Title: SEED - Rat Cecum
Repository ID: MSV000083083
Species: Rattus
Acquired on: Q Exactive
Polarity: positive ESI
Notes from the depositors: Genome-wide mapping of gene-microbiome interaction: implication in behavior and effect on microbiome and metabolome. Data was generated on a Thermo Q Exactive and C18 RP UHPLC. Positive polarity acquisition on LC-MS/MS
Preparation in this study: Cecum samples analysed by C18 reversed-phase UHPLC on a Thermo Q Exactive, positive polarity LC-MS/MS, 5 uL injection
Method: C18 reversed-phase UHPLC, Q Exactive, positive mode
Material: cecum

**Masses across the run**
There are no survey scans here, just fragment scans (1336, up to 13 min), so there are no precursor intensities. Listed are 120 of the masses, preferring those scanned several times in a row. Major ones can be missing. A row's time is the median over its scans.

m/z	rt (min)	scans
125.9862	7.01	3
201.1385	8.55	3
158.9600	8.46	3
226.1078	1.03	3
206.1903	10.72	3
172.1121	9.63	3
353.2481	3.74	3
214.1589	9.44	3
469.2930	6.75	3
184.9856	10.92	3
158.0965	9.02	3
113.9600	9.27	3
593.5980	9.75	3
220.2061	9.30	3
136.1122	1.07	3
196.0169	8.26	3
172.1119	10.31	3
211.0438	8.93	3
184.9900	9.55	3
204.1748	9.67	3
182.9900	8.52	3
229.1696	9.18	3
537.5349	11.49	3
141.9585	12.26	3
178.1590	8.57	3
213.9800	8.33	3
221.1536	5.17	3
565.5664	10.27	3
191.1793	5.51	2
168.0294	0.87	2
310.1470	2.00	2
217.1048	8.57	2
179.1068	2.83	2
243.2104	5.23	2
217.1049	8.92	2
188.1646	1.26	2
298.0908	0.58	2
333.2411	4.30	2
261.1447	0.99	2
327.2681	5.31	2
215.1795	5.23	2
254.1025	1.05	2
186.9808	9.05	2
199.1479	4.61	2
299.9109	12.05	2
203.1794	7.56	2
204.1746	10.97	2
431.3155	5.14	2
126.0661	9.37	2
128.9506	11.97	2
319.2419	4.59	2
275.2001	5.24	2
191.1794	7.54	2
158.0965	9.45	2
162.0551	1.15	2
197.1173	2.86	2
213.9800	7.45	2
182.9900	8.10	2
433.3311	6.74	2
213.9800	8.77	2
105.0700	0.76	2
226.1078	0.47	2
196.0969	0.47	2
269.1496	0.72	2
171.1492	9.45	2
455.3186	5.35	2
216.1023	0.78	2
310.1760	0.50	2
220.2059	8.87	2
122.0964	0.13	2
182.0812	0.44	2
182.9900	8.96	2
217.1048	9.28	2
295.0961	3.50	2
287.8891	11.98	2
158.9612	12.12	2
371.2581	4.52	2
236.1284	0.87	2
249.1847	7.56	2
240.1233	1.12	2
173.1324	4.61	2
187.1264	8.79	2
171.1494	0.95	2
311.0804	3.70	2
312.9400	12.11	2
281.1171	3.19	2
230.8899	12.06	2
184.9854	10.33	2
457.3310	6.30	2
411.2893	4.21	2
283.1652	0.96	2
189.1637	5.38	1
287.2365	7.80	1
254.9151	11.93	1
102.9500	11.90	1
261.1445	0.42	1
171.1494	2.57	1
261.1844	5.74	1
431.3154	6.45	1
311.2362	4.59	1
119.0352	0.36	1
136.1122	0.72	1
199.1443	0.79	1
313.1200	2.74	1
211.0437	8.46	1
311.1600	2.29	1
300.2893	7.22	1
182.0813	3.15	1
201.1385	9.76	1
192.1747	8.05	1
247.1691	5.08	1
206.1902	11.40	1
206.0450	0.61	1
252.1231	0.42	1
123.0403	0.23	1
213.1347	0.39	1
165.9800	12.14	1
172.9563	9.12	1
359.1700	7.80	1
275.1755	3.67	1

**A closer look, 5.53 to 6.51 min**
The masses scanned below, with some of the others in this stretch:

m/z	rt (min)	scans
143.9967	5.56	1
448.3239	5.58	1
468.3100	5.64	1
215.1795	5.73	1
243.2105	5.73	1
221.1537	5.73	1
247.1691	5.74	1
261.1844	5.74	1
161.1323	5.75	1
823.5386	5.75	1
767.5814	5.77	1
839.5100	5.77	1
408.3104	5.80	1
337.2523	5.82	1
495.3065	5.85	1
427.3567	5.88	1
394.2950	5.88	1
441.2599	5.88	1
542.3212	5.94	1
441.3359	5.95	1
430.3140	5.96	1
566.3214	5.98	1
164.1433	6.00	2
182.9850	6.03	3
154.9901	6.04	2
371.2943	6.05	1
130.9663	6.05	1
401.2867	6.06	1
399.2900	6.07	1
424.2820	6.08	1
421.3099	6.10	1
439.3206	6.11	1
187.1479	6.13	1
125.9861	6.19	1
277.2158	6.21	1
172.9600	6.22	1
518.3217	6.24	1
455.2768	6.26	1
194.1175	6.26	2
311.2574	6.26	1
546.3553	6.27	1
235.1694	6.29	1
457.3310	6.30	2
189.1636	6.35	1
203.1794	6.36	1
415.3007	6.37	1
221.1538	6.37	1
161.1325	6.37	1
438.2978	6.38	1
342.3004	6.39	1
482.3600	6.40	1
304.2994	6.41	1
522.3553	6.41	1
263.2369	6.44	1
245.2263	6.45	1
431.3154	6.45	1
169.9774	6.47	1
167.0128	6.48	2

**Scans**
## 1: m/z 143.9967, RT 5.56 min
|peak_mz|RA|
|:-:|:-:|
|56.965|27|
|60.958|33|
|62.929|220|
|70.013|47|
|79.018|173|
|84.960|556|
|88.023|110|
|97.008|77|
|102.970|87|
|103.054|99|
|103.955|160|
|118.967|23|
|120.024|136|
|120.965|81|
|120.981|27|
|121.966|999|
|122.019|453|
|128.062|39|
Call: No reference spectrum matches. Formula: undetermined. Low-mass fragments fit 79.018 C5H3O+.

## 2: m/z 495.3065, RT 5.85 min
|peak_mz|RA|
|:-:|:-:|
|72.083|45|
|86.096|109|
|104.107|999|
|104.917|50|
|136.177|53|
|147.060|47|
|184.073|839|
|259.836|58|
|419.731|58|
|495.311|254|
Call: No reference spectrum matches. Tentative formulas, best first: C26H43N2O7+ 0.36. Low-mass fragments fit 104.107 C5H14NO+, 86.096 C5H12N+. Possible markers: 104.107 (choline).

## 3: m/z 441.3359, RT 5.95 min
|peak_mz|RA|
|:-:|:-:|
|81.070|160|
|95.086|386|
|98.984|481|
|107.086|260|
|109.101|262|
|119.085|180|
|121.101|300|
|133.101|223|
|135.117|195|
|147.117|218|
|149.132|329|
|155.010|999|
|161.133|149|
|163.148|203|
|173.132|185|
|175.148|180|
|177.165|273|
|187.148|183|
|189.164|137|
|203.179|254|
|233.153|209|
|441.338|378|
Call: Composition C29H45O3+; not identified further. This scan alone may not settle the call.

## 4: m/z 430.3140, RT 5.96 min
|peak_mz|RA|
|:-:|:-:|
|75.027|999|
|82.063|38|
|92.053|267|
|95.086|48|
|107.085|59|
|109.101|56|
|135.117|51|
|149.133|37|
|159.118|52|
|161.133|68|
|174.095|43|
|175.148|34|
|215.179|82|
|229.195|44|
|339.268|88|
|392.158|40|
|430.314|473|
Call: Ion C27H44NOS+, likely [M+H-2H2O]+ of C27H47NO3S; structure open. This scan alone may not settle the call.
Chance of each structure for C27H47NO3S [M+H-2H2O]+:
CSCCNC(=O)CCC(C)C1CCC2C3C(O)CC4CC(O)CCC4(C)C3CCC12C: 0.17
CSCCNC(=O)CCC(C)C1CCC2C3CC(O)C4CC(O)CCC4(C)C3CCC12C (in silico): 0.08
CSCCNC(=O)CCC(C)C1CCC2C3CCC4CC(O)CCC4(C)C3CC(O)C12C: 0.03
other: 0.72

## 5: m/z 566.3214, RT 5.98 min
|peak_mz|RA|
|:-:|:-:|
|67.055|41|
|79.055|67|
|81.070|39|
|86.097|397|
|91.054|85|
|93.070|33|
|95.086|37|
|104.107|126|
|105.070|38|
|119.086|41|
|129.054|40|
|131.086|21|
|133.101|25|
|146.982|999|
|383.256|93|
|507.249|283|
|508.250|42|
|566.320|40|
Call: Ion C28H50NNaO7P+, likely [M+Na]+ of C28H50NO7P; structure open. Class: Glycerophospholipids.

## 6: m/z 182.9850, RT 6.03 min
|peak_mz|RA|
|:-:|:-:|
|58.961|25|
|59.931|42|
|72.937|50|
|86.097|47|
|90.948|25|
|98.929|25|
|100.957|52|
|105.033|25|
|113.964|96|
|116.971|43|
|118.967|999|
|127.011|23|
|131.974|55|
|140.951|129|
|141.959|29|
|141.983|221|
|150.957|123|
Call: Reads as inorganic or metal-containing ion.

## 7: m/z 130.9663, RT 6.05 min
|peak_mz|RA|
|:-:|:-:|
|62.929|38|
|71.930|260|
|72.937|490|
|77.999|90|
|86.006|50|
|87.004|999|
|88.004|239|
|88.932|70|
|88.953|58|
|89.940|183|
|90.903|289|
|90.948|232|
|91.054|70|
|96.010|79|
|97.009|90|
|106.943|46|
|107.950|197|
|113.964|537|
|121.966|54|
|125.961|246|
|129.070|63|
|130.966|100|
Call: Reads as inorganic or metal-containing ion.

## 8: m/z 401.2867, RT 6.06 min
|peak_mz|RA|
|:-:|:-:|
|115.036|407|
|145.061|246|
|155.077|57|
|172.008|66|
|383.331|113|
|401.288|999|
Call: Tentative composition C20H42NaO6+. This scan alone may not settle the call.

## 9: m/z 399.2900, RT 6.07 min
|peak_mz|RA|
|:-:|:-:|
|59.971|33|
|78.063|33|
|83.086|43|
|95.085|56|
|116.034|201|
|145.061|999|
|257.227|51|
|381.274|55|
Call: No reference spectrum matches. Formula: undetermined. Low-mass fragments fit 145.061 C5H9N2O3+, 116.034 C4H6NO3+, 95.085 C7H11+.

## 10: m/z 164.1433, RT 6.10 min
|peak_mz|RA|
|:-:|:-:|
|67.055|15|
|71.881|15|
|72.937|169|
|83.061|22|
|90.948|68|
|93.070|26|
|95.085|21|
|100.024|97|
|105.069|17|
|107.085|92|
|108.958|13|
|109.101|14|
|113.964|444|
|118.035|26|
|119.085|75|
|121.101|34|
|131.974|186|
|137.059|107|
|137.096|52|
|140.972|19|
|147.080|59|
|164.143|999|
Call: Reads as inorganic or metal-containing ion. This scan alone may not settle the call.

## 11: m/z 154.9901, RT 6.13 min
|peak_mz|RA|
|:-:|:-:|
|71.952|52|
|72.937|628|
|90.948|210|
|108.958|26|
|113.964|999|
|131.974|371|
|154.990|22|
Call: Reads as inorganic or metal-containing ion.

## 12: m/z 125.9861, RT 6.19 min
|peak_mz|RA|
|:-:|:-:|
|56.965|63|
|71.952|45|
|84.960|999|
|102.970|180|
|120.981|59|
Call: Probably not a sample metabolite as such: calcium adduct ion, CaC3H4NO2+.

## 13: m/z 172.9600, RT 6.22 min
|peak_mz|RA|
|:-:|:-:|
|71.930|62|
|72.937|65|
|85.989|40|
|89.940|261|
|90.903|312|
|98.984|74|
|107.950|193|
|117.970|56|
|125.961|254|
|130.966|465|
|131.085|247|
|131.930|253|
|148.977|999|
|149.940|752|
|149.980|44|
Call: Reads as inorganic or metal-containing ion.

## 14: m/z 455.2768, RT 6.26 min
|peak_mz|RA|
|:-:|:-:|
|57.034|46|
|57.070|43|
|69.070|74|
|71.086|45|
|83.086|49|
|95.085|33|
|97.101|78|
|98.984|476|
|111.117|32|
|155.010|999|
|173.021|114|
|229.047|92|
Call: A weak lead: LPG O-15:1, C21H43O8P, [M+H]+.

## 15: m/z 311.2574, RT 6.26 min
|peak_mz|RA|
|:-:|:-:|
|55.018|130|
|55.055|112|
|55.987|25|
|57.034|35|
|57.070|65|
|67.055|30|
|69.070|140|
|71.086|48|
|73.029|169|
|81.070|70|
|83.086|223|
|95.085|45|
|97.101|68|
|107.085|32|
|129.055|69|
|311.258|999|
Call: A weak lead: MG 16:1, C19H36O4, [M+H-H2O]+.

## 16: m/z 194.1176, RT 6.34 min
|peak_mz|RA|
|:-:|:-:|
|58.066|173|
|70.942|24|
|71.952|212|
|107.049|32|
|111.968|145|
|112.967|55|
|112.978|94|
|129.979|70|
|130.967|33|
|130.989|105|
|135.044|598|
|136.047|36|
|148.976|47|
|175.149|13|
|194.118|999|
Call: Ion C11H16NO2+, likely [M]+ of C11H16NO2; structure open.
Chance of each structure for C11H16NO2 [M]+:
(4-carboxyphenyl)methyl-trimethylazanium, C[N+](C)(C)Cc1ccc(C(=O)O)cc1: 0.48
(3-carboxyphenyl)methyl-trimethylazanium, C[N+](C)(C)Cc1cccc(C(=O)O)c1: 0.03
other: 0.49

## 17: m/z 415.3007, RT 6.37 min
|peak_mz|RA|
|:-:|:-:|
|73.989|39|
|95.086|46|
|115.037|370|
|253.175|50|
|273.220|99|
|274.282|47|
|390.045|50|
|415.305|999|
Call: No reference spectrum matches. Formula: undetermined. Precursor loses C2H8NO4P to 274.282. Low-mass fragments fit 95.086 C7H11+.

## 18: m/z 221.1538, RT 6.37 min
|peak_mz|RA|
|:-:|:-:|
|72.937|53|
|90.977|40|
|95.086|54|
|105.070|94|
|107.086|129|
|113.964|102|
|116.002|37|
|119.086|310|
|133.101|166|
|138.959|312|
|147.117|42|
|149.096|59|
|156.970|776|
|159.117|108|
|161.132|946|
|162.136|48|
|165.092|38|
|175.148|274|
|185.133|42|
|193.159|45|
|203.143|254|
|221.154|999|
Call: Ion C14H21O2+, likely [M+H]+ of C14H20O2; structure open.

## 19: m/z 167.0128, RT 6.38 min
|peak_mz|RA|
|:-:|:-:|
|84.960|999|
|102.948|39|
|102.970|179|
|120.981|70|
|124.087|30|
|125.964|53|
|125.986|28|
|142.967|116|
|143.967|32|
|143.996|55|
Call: Reads as inorganic or metal-containing ion.

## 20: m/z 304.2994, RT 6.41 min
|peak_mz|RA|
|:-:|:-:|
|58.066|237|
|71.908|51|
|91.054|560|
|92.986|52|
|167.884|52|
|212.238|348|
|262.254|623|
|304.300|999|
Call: Benzododecinium, CCCCCCCCCCCC[N+](C)(C)Cc1ccccc1 or a close isomer (C21H38N, [M]+). Class: Benzene and substituted derivatives.

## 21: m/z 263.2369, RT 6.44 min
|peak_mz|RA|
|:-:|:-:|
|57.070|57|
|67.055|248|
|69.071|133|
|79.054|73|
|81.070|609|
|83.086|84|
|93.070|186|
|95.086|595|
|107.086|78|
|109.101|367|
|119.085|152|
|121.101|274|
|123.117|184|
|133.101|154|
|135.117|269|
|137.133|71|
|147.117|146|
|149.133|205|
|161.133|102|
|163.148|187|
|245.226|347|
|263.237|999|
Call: Composition C18H31O+; not identified further. Class: Fatty Acyls.

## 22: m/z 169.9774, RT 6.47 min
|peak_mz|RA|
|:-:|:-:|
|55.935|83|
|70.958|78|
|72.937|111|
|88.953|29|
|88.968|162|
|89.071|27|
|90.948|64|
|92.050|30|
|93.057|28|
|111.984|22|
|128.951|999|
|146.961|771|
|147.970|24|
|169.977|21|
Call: Reads as inorganic or metal-containing ion.

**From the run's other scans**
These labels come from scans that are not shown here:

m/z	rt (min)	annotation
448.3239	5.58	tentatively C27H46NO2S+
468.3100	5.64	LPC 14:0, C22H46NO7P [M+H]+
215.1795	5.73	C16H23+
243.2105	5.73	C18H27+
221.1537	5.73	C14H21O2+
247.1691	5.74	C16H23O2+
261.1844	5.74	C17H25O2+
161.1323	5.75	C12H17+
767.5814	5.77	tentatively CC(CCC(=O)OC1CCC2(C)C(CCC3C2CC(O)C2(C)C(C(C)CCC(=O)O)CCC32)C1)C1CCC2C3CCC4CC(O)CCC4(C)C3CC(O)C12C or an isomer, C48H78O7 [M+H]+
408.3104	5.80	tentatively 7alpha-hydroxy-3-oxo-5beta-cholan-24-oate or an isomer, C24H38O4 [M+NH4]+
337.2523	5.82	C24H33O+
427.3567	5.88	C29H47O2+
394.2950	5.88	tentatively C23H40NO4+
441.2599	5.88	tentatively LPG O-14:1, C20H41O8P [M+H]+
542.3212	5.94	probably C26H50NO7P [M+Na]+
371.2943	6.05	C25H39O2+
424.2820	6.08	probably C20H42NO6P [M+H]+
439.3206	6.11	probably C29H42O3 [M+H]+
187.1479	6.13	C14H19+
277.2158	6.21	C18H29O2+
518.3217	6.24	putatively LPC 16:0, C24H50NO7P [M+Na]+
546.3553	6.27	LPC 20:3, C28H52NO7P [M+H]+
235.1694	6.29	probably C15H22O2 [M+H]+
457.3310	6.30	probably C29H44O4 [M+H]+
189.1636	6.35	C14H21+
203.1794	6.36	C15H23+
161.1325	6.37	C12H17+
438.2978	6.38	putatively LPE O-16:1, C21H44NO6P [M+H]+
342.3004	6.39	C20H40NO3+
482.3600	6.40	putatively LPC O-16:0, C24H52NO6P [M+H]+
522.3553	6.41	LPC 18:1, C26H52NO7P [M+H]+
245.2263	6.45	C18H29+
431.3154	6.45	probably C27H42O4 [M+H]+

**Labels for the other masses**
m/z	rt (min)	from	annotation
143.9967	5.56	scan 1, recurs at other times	unlabelled (perhaps background, or a peak's tail)
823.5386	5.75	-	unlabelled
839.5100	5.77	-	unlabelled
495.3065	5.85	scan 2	unlabelled
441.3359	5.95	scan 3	probably C29H45O3+
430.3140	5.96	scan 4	probably C27H47NO3S [M+H-2H2O]+
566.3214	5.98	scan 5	probably C28H50NO7P [M+Na]+
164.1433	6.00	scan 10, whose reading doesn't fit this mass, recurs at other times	unlabelled (perhaps background, or a peak's tail)
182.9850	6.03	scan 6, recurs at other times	probably an inorganic or metal-containing ion (perhaps background, or a peak's tail)
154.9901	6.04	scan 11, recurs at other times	probably an inorganic or metal-containing ion (perhaps background, or a peak's tail)
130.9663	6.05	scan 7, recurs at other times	probably an inorganic or metal-containing ion (perhaps background, or a peak's tail)
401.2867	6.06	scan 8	tentatively C20H42NaO6+
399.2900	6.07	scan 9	unlabelled
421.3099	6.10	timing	probably [M+H-H2O]+ of the molecule that gives 439.3206 (C29H42O3)
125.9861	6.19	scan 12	probably a calcium adduct ion
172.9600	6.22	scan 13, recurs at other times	probably an inorganic or metal-containing ion (perhaps background, or a peak's tail)
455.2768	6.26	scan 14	tentatively LPG O-15:1, C21H43O8P [M+H]+
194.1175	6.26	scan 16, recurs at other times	probably C11H16NO2 [M]+ (perhaps background, or a peak's tail)
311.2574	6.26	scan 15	tentatively MG 16:1, C19H36O4 [M+H-H2O]+
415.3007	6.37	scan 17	unlabelled
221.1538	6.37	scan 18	probably C14H20O2 [M+H]+
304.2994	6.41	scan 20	Benzododecinium or an isomer, C21H38N [M]+, usually a lab contaminant
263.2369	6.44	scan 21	C18H31O+
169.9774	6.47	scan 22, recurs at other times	probably an inorganic or metal-containing ion (perhaps background, or a peak's tail)
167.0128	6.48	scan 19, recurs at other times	probably an inorganic or metal-containing ion (perhaps background, or a peak's tail)

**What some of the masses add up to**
- At 6.11 min, 2 masses probably come from one molecule, C29H42O3: 439.3206 [M+H]+ and 421.3099 [M+H-H2O]+.